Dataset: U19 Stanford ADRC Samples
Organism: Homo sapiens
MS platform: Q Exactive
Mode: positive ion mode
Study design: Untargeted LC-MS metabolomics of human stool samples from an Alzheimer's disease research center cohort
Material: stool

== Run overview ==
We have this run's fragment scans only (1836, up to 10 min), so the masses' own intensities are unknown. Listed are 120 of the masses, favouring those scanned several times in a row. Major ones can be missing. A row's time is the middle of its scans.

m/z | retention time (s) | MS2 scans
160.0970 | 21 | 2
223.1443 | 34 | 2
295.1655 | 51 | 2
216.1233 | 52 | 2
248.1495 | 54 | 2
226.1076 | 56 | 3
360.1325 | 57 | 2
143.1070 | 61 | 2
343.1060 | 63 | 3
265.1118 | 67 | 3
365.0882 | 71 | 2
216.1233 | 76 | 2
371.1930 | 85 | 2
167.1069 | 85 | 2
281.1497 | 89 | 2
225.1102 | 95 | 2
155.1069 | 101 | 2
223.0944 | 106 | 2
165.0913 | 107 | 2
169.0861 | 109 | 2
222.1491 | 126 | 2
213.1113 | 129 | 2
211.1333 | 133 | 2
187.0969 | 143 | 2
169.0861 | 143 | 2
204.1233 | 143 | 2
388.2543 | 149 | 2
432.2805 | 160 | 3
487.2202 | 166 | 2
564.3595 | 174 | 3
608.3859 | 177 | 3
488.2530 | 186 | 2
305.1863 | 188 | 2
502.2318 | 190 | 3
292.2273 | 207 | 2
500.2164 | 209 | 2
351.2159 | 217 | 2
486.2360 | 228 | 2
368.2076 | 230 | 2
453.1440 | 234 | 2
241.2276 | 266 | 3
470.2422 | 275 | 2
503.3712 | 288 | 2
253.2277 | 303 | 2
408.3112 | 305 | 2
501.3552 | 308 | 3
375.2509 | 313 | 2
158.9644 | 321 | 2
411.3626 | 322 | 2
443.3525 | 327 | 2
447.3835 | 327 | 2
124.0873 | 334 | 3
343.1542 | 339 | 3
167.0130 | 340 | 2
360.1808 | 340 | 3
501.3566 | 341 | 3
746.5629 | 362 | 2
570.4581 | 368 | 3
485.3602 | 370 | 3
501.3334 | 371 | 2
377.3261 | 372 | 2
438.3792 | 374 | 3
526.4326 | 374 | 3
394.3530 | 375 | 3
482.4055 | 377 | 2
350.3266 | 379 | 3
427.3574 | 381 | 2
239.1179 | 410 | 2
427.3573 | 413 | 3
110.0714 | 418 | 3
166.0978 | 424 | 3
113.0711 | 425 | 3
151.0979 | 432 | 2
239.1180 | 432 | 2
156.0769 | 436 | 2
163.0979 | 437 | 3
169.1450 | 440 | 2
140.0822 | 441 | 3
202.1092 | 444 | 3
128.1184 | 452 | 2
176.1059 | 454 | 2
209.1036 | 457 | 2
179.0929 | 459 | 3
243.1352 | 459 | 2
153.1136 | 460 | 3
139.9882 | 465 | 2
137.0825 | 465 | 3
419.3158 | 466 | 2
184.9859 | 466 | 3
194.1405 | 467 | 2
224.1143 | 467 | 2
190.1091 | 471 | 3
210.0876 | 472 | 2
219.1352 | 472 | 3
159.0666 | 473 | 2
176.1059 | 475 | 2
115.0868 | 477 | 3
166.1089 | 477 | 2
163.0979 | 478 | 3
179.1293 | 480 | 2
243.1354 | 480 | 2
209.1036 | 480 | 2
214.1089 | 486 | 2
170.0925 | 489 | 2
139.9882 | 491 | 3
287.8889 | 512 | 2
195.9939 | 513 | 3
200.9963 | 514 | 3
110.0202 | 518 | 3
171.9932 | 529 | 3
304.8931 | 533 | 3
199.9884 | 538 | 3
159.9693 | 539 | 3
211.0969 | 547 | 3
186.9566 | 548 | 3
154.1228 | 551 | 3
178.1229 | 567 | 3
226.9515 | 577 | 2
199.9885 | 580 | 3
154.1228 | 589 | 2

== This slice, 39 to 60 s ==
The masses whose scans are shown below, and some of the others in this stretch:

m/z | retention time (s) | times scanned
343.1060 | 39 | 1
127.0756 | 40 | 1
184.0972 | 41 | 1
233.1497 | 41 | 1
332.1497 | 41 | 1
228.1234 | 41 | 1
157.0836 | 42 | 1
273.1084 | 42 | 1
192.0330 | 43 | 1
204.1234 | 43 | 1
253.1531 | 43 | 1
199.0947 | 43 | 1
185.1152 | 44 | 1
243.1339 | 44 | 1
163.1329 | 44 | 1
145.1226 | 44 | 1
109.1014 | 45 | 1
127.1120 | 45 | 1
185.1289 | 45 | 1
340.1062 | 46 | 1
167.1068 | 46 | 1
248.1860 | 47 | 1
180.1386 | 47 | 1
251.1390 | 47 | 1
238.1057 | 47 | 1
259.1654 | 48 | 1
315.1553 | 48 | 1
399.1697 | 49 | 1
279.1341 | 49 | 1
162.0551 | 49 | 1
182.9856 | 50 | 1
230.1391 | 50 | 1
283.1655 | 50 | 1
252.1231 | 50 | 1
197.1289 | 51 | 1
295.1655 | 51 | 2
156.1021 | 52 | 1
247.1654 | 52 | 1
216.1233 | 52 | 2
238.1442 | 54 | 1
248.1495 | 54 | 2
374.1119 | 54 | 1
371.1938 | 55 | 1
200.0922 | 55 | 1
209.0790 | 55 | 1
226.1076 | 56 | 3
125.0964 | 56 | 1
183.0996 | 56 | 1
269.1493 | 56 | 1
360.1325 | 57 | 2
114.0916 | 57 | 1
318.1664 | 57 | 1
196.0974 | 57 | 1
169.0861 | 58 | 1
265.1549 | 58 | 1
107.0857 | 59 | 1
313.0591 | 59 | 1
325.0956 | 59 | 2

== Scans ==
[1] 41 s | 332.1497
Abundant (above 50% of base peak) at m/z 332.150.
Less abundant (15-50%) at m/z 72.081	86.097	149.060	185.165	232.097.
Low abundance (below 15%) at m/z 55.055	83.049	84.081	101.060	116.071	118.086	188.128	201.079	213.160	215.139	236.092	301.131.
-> Ion formula probably C18H22NO5+. A better scan would help confirm this.
Peaks: m/z 332.150 precursor; m/z 301.131 C17H19NO4+•; m/z 236.092 C12H14NO4+ (C6H8O lost); m/z 232.097 C13H14NO3+ (C5H8O2 lost); m/z 201.079 C12H11NO2+•; m/z 149.060 C9H9O2+ (C9H13NO3 lost); m/z 118.086 C5H12NO2+; m/z 116.071 C5H10NO2+; m/z 101.060 C5H9O2+; m/z 86.097 C5H12N+; m/z 84.081 C5H10N+; m/z 83.049 C5H7O+; m/z 72.081 C4H10N+; m/z 55.055 C4H7+

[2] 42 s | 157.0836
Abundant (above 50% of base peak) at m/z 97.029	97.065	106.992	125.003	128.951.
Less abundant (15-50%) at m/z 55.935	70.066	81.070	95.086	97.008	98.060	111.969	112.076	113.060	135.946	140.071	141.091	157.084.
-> Low-mass fragments fit 113.060 C6H9O2+, 112.076 C6H10NO+, 98.060 C5H8NO+, 97.029 C5H5O2+. No formula scored well. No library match.

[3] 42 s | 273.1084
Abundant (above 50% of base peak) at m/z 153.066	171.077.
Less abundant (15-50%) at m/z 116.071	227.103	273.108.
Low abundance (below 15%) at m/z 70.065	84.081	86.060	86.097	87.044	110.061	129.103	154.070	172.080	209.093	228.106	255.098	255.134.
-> Likely formula C11H16N2O6 ([M+H]+, ion C11H17N2O6+).
Peaks: m/z 273.108 precursor; m/z 255.098 C11H15N2O5+ (H2O lost); m/z 227.103 C10H15N2O4+ (CH2O2 lost); m/z 171.077 C7H11N2O3+ (C4H6O3 lost); m/z 153.066 C7H9N2O2+ (C4H8O4 lost); m/z 129.103 C6H13N2O+ (C5H4O5 lost); m/z 116.071 C5H10NO2+ (C6H7NO4 lost); m/z 87.044 C4H7O2+ (C7H10N2O4 lost); m/z 86.097 C5H12N+ (C6H5NO6 lost); m/z 84.081 C5H10N+ (C6H7NO6 lost); m/z 70.065 C4H8N+

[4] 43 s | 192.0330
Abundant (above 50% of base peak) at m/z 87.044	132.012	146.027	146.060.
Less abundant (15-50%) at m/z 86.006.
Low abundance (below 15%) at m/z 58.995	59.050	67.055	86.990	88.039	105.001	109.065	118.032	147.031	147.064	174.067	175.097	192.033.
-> The ion is C6H10NO4S+. Likely class: Carboxylic acids and derivatives.
Peaks: m/z 192.033 precursor; m/z 146.027 C5H8NO2S+ (CH2O2 lost); m/z 132.012 C4H6NO2S+ (C2H4O2 lost); m/z 118.032 C4H8NOS+ (C2H2O3 lost); m/z 105.001 C3H5O2S+ (C3H5NO2 lost); m/z 88.039 C3H6NO2+ (C3H4O2S lost); m/z 87.044 C4H7O2+ (C2H3NO2S lost); m/z 86.990 C3H3OS+ (C3H7NO3 lost); m/z 86.006 C3H4NS+ (C3H6O4 lost); m/z 67.055 C5H7+ (CH3NO4S lost); m/z 59.050 C3H7O+ (C3H3NO3S lost); m/z 58.995 C2H3S+ (C4H7NO4 lost)

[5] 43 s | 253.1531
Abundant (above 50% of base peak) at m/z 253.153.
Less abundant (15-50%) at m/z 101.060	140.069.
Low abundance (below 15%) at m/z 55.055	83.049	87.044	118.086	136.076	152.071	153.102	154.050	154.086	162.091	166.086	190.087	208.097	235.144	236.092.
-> Likely formula C11H22N2O3 ([M+Na]+, ion C11H22N2NaO3+). Likely class: Carboxylic acids and derivatives. A better scan would help confirm this.
Peaks: m/z 253.153 precursor; m/z 166.086 C9H12NO2+; m/z 162.091 C10H12NO+; m/z 154.086 C8H12NO2+; m/z 153.102 C8H13N2O+; m/z 152.071 C8H10NO2+; m/z 140.069 C5H11NNaO2+ (C6H11NO lost); m/z 136.076 C8H10NO+; m/z 118.086 C5H12NO2+ (C6H10NNaO lost); m/z 101.060 C5H9O2+ (C6H13N2NaO lost); m/z 87.044 C4H7O2+ (C7H15N2NaO lost); m/z 83.049 C5H7O+ (C6H15N2NaO2 lost); m/z 55.055 C4H7+ (C7H15N2NaO3 lost)

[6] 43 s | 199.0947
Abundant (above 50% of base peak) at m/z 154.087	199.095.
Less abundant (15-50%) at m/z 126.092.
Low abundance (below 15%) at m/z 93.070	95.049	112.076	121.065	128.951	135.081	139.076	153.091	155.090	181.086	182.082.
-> Low-mass fragments fit 154.087 C8H12NO2+, 126.092 C7H12NO+, 95.049 C6H7O+. No formula scored well. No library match.

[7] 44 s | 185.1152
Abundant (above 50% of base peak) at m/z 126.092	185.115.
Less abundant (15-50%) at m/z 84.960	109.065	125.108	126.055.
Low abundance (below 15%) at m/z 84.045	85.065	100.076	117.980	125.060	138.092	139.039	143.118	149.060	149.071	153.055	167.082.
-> The ion is C8H18NaO3+. This ion alone may not settle the call. Some main peaks are unassigned, so the spectrum may be mixed.

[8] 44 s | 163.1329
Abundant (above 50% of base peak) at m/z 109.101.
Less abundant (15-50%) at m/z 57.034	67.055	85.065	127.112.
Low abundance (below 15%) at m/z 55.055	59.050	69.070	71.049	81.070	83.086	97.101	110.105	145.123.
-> Likely formula C8H18O3 ([M+H]+, ion C8H19O3+).
Peaks: m/z 127.112 C8H15O+ (2 H2O lost); m/z 109.101 C8H13+ (3 H2O lost); m/z 97.101 C7H13+; m/z 85.065 C5H9O+; m/z 83.086 C6H11+; m/z 81.070 C6H9+; m/z 71.049 C4H7O+; m/z 69.070 C5H9+; m/z 67.055 C5H7+; m/z 59.050 C3H7O+ (C5H12O2 lost); m/z 57.034 C3H5O+; m/z 55.055 C4H7+

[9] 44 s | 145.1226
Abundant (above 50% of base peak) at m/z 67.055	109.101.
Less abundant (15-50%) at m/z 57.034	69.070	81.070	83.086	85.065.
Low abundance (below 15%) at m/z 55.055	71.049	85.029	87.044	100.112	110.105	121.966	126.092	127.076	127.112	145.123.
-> Comes out with scan 8, and together they fit one molecule, C8H18O3, as [M+H]+ there and [M+H-H2O]+ here. The ion is then C8H17O2+.
Peaks: m/z 145.123 precursor; m/z 127.112 C8H15O+ (H2O lost); m/z 109.101 C8H13+ (2 H2O lost); m/z 87.044 C4H7O2+ (C4H10 lost); m/z 85.065 C5H9O+ (C3H8O lost); m/z 83.086 C6H11+ (C2H6O2 lost); m/z 81.070 C6H9+; m/z 71.049 C4H7O+ (C4H10O lost); m/z 69.070 C5H9+ (C3H8O2 lost); m/z 67.055 C5H7+; m/z 57.034 C3H5O+ (C5H12O lost); m/z 55.055 C4H7+ (C4H10O2 lost)

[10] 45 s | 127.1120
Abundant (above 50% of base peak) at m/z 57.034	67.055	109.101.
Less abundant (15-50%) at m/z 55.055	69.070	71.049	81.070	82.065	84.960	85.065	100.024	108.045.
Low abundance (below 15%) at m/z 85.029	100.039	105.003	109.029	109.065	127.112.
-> Elutes with scan 8, and together they fit one molecule, C8H18O3, as [M+H]+ there and [M+H-2H2O]+ here. That would make the ion C8H15O+.
Ranked candidates for C8H14O [M+H]+: 0.08 octenal, CCCCCC=CC=O; 0.05 Oct-1-en-3-one, C=CC(=O)CCCCC; 0.04 2-ethyl-2-hexenal, CCCC=C(C=O)CC; 0.83 not listed
Peaks: m/z 127.112 precursor; m/z 109.101 C8H13+ (H2O lost); m/z 85.065 C5H9O+ (C3H6 lost); m/z 81.070 C6H9+ (C2H6O lost); m/z 71.049 C4H7O+ (C4H8 lost); m/z 69.070 C5H9+ (C3H6O lost); m/z 67.055 C5H7+ (C3H8O lost); m/z 57.034 C3H5O+ (C5H10 lost); m/z 55.055 C4H7+ (C4H8O lost)

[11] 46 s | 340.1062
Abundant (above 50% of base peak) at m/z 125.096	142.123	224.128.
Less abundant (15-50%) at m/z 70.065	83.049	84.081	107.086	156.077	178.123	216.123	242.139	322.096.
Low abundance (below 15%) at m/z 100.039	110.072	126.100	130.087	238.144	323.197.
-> Precursor loses H2O to 322.096. Low-mass fragments fit 156.077 C6H10N3O2+, 142.123 C8H16NO+, 130.087 C6H12NO2+, 125.096 C8H13O+, 110.072 C5H8N3+, 107.086 C8H11+, 100.039 C4H6NO2+, 84.081 C5H10N+, 83.049 C5H7O+, 70.065 C4H8N+. Formula candidates: C15H19ClN3O4+ 0.30; C14H19N3O5P+ 0.18. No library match.

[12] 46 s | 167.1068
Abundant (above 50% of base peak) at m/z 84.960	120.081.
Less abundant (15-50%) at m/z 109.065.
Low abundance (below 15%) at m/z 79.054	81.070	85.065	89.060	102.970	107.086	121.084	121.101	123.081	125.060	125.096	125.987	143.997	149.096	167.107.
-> Precursor loses C3H6 to 125.060, C2H4O2 to 107.086. Low-mass fragments fit 149.096 C10H13O+, 125.096 C8H13O+, 125.060 C7H9O2+, 123.081 C8H11O+, 121.101 C9H13+, 120.081 C8H10N+, 109.065 C7H9O+, 107.086 C8H11+, 85.065 C5H9O+, 81.070 C6H9+. No formula scored well. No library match.

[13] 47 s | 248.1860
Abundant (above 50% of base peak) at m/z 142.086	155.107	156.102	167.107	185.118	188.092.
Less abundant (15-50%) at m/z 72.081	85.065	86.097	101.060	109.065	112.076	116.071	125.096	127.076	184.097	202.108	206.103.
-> Ion formula probably C12H26NO4+. A better scan would help confirm this.
Ranked candidates for C12H22O4 [M+NH4]+: 0.28 10-ethoxy-10-oxodecanoic acid, CCOC(=O)CCCCCCCCC(=O)O; 0.06 ethyl 2-(2,3-dihydroxy-5,5-dimethylcyclohexyl)acetate, CCOC(=O)CC1CC(C)(C)CC(O)C1O; 0.66 not listed
Peaks: m/z 185.118 C10H17O3+; m/z 167.107 C10H15O2+; m/z 155.107 C9H15O2+; m/z 127.076 C7H11O2+; m/z 125.096 C8H13O+; m/z 116.071 C5H10NO2+ (C7H16O2 lost); m/z 112.076 C6H10NO+; m/z 109.065 C7H9O+; m/z 101.060 C5H9O2+ (C7H17NO2 lost); m/z 86.097 C5H12N+ (C7H14O4 lost); m/z 85.065 C5H9O+ (C7H17NO3 lost); m/z 72.081 C4H10N+ (C8H16O4 lost)

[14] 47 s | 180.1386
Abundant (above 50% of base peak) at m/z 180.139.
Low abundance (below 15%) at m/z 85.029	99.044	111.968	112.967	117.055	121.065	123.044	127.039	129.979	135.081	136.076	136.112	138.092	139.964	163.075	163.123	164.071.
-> Precursor loses C3H6 to 138.092, C2H7N to 135.081, C3H9N to 121.065. Low-mass fragments fit 138.092 C8H12NO+, 136.112 C9H14N+, 136.076 C8H10NO+, 135.081 C9H11O+, 121.065 C8H9O+. No formula scored well. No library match.

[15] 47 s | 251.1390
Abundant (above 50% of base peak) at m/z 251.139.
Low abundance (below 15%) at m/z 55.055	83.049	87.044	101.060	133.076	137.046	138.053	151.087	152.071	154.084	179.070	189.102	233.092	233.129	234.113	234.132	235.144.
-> The ion is C13H19N2O3+. A better scan would help confirm this.
Ranked candidates for C13H19N2O3 [M]+: 0.13 O=C(O)CNC(=O)CCCCC[n+]1ccccc1 (in silico); 0.87 not listed
Peaks: m/z 251.139 precursor; m/z 234.113 C13H16NO3+ (NH3 lost); m/z 233.129 C13H17N2O2+ (H2O lost); m/z 189.102 C11H13N2O+ (C2H6O2 lost); m/z 179.070 C10H11O3+ (C3H8N2 lost); m/z 152.071 C8H10NO2+ (C5H9NO lost); m/z 151.087 C8H11N2O+ (C5H8O2 lost); m/z 133.076 C8H9N2+ (C5H10O3 lost); m/z 101.060 C5H9O2+ (C8H10N2O lost); m/z 87.044 C4H7O2+ (C9H12N2O lost); m/z 83.049 C5H7O+ (C8H12N2O2 lost); m/z 55.055 C4H7+ (C9H12N2O3 lost)

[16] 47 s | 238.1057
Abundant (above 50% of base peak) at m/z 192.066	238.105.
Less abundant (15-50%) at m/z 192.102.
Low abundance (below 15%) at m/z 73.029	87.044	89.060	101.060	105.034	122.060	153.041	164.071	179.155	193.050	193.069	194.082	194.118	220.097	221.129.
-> The ion is C10H17NNaO4+. This ion alone may not settle the call.

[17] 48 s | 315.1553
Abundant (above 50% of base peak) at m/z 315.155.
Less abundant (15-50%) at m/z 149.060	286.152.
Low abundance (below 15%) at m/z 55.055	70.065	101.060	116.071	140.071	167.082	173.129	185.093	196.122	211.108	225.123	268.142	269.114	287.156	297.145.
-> Ion formula probably C14H23N2O6+.
Peaks: m/z 315.155 precursor; m/z 297.145 C14H21N2O5+ (H2O lost); m/z 286.152 C13H22N2O5+•; m/z 269.114 C12H17N2O5+ (C2H6O lost); m/z 268.142 C13H20N2O4+•; m/z 225.123 C11H17N2O3+ (C3H6O3 lost); m/z 211.108 C10H15N2O3+ (C4H8O3 lost); m/z 185.093 C8H13N2O3+ (C6H10O3 lost); m/z 173.129 C8H17N2O2+ (C6H6O4 lost); m/z 167.082 C8H11N2O2+ (C6H12O4 lost); m/z 149.060 C9H9O2+ (C5H14N2O4 lost); m/z 140.071 C7H10NO2+ (C7H13NO4 lost); m/z 116.071 C5H10NO2+ (C9H13NO4 lost); m/z 101.060 C5H9O2+; m/z 70.065 C4H8N+; m/z 55.055 C4H7+

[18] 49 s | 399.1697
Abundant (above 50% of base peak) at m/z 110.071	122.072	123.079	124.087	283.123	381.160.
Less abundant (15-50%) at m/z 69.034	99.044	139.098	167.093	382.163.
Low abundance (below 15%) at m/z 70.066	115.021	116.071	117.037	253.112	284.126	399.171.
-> Precursor loses H2O to 381.160. Formula candidates: C17H27N4O5S+ 0.56. Top candidate: [M+H]+ of C17H26N4O5S. Under C17H27N4O5S+: assigned product ions: 381.160 C17H25N4O4S+, 283.123 C12H19N4O2S+, 253.112 C11H17N4OS+, 167.093 C7H11N4O+, 139.098 C6H11N4+, 124.087 C6H10N3+, 122.072 C6H8N3+, 117.037 C5H9OS+, 116.071 C5H10NO2+, 115.021 C5H7OS+, 110.071 C5H8N3+, 99.044 C5H7O2+, 70.066 C4H8N+, 69.034 C4H5O+. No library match.

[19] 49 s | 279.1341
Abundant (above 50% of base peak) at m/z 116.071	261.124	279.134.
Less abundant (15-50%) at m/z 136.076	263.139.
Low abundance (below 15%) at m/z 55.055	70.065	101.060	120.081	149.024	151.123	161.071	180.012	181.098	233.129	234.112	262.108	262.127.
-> The ion is C14H19N2O4+. Likely class: Carboxylic acids and derivatives.
Peaks: m/z 279.134 precursor; m/z 262.108 C14H16NO4+ (NH3 lost); m/z 261.124 C14H17N2O3+ (H2O lost); m/z 234.112 C13H16NO3+ (CH3NO lost); m/z 233.129 C13H17N2O2+ (CH2O2 lost); m/z 181.098 C9H13N2O2+ (C5H6O2 lost); m/z 161.071 C9H9N2O+ (C5H10O3 lost); m/z 151.123 C9H15N2+ (C5H4O4 lost); m/z 149.024 C8H5O3+ (C6H14N2O lost); m/z 136.076 C8H10NO+ (C6H9NO3 lost); m/z 120.081 C8H10N+ (C6H9NO4 lost); m/z 116.071 C5H10NO2+ (C9H9NO2 lost); m/z 101.060 C5H9O2+ (C9H10N2O2 lost); m/z 70.065 C4H8N+; m/z 55.055 C4H7+

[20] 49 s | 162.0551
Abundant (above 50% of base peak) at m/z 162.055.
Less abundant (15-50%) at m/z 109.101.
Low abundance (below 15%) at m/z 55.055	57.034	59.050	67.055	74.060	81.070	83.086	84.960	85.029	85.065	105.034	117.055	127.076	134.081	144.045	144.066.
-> Ion formula probably C9H8NO2+.

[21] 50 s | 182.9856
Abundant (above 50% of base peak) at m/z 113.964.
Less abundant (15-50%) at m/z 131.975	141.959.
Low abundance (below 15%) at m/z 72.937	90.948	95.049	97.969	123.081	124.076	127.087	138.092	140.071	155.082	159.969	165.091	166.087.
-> Likely inorganic or metal-containing ion.

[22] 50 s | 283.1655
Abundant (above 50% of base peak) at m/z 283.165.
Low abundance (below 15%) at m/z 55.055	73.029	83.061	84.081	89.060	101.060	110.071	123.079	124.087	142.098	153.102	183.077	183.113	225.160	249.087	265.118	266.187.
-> Likely formula C14H22N2O4 ([M+H]+, ion C14H23N2O4+). A better scan would help confirm this.
Peaks: m/z 283.165 precursor; m/z 225.160 C12H21N2O2+ (C2H2O2 lost); m/z 183.113 C9H15N2O2+ (C5H8O2 lost); m/z 183.077 C8H11N2O3+ (C6H12O lost); m/z 153.102 C8H13N2O+ (C6H10O3 lost); m/z 101.060 C5H9O2+ (C9H14N2O2 lost); m/z 84.081 C5H10N+ (C9H13NO4 lost); m/z 83.061 C4H7N2+; m/z 73.029 C3H5O2+; m/z 55.055 C4H7+

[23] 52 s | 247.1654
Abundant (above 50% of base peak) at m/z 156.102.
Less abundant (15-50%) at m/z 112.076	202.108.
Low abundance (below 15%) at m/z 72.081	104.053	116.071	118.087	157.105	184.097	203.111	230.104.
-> The ion is C11H23N2O4+. Likely class: Carboxylic acids and derivatives.
Peaks: m/z 202.108 C9H16NO4+ (C2H7N lost); m/z 184.097 C9H14NO3+; m/z 156.102 C8H14NO2+ (C3H9NO2 lost); m/z 118.087 C5H12NO2+ (C6H11NO2 lost); m/z 116.071 C5H10NO2+ (C6H13NO2 lost); m/z 112.076 C6H10NO+ (C5H13NO3 lost); m/z 72.081 C4H10N+ (C7H13NO4 lost)

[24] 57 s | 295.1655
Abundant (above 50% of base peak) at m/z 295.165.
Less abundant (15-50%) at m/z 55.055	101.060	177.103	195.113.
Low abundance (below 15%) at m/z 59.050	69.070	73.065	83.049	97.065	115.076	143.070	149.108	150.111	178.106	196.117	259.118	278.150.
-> The ion is C15H23N2O4+.
Peaks: m/z 295.165 precursor; m/z 195.113 C10H15N2O2+ (C5H8O2 lost); m/z 177.103 C10H13N2O+ (C5H10O3 lost); m/z 149.108 C9H13N2+ (C6H10O4 lost); m/z 115.076 C6H11O2+ (C9H12N2O2 lost); m/z 101.060 C5H9O2+ (C10H14N2O2 lost); m/z 97.065 C6H9O+ (C9H14N2O3 lost); m/z 83.049 C5H7O+; m/z 73.065 C4H9O+; m/z 69.070 C5H9+; m/z 59.050 C3H7O+; m/z 55.055 C4H7+

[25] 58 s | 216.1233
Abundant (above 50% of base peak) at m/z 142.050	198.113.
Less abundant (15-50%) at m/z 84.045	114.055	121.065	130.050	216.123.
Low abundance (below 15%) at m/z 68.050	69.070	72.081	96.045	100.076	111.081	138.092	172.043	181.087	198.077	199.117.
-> Likely formula C10H17NO4 ([M+H]+, ion C10H18NO4+).
Ranked candidates for C10H17NO4 [M+H]+: 0.42 CC(C)(O)CCN1C(=O)CCC1C(=O)O; 0.58 not listed
Peaks: m/z 216.123 precursor; m/z 198.113 C10H16NO3+ (H2O lost); m/z 142.050 C6H8NO3+ (C4H10O lost); m/z 138.092 C8H12NO+ (C2H6O3 lost); m/z 130.050 C5H8NO3+ (C5H10O lost); m/z 121.065 C8H9O+; m/z 114.055 C5H8NO2+ (C5H10O2 lost); m/z 111.081 C7H11O+ (C3H7NO3 lost); m/z 100.076 C5H10NO+ (C5H8O3 lost); m/z 96.045 C5H6NO+ (C5H12O3 lost); m/z 84.045 C4H6NO+ (C6H12O3 lost); m/z 72.081 C4H10N+ (C6H8O4 lost); m/z 69.070 C5H9+ (C5H9NO4 lost); m/z 68.050 C4H6N+ (C6H12O4 lost)

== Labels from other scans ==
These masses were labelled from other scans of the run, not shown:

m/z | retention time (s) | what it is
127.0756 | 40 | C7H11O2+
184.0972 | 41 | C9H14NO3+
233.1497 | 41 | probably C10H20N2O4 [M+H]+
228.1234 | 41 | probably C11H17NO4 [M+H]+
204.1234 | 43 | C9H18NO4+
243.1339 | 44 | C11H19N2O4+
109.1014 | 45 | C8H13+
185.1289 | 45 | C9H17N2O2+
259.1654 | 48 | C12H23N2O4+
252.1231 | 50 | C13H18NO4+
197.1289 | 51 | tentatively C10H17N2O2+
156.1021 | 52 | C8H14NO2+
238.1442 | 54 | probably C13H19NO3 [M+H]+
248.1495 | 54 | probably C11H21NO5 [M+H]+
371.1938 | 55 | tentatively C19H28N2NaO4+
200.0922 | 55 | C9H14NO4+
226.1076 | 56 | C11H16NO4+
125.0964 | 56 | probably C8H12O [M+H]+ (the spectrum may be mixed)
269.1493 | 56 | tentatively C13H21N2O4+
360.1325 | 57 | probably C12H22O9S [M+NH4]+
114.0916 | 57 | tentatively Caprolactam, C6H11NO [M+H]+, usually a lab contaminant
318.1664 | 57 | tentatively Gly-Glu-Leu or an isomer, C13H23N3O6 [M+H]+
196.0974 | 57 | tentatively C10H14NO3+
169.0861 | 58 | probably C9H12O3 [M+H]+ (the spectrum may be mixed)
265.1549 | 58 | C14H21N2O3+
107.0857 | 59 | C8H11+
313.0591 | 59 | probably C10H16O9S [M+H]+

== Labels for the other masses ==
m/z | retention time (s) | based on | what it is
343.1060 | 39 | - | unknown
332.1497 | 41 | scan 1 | tentatively C18H22NO5+
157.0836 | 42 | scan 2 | unknown
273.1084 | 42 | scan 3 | probably C11H16N2O6 [M+H]+
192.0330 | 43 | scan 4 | C6H10NO4S+
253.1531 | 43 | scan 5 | probably C11H22N2O3 [M+Na]+
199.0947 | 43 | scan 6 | unknown
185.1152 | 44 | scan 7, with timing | probably [M+Na]+ of the molecule that gives 163.1329 (C8H18O3)
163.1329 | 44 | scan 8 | probably C8H18O3 [M+H]+
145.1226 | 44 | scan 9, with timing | probably [M+H-H2O]+ of the molecule that gives 163.1329 (C8H18O3)
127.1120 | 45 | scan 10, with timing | probably [M+H-2H2O]+ of the molecule that gives 163.1329 (C8H18O3)
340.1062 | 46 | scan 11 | unknown
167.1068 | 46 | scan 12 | unknown
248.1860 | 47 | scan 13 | tentatively C12H26NO4+
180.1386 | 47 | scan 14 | unknown
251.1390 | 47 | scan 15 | probably C13H19N2O3+
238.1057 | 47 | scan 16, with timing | probably [M+Na]+ of the molecule that gives 216.1233 (C10H17NO4)
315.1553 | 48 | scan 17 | tentatively C14H23N2O6+
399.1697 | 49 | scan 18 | unknown
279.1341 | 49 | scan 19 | C14H19N2O4+
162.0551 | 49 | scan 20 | tentatively C9H8NO2+
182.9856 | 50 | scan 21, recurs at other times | probably an inorganic or metal-containing ion (perhaps background, or a peak's tail)
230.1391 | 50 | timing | probably [M+H-H2O]+ of the molecule that gives 248.1495 (C11H21NO5)
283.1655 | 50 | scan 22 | probably C14H22N2O4 [M+H]+
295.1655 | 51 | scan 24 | C15H23N2O4+
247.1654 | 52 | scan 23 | C11H23N2O4+
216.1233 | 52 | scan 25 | probably C10H17NO4 [M+H]+
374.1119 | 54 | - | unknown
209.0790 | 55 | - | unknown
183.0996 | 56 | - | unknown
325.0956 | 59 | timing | probably [M+H-H2O]+ of the molecule that gives 360.1325 (C12H22O9S)

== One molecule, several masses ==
- At 44 s, 4 masses probably come from one molecule, C8H18O3: 163.1329 [M+H]+, 185.1152 [M+Na]+, 145.1226 [M+H-H2O]+ and 127.1120 [M+H-2H2O]+.
- At 52 s, 2 masses probably come from one molecule, C10H17NO4: 216.1233 [M+H]+ and 238.1057 [M+Na]+.
- At 54 s, 2 masses probably come from one molecule, C11H21NO5: 248.1495 [M+H]+ and 230.1391 [M+H-H2O]+.
- At 57 s, 2 masses probably come from one molecule, C12H22O9S: 360.1325 [M+NH4]+ and 325.0956 [M+H-H2O]+.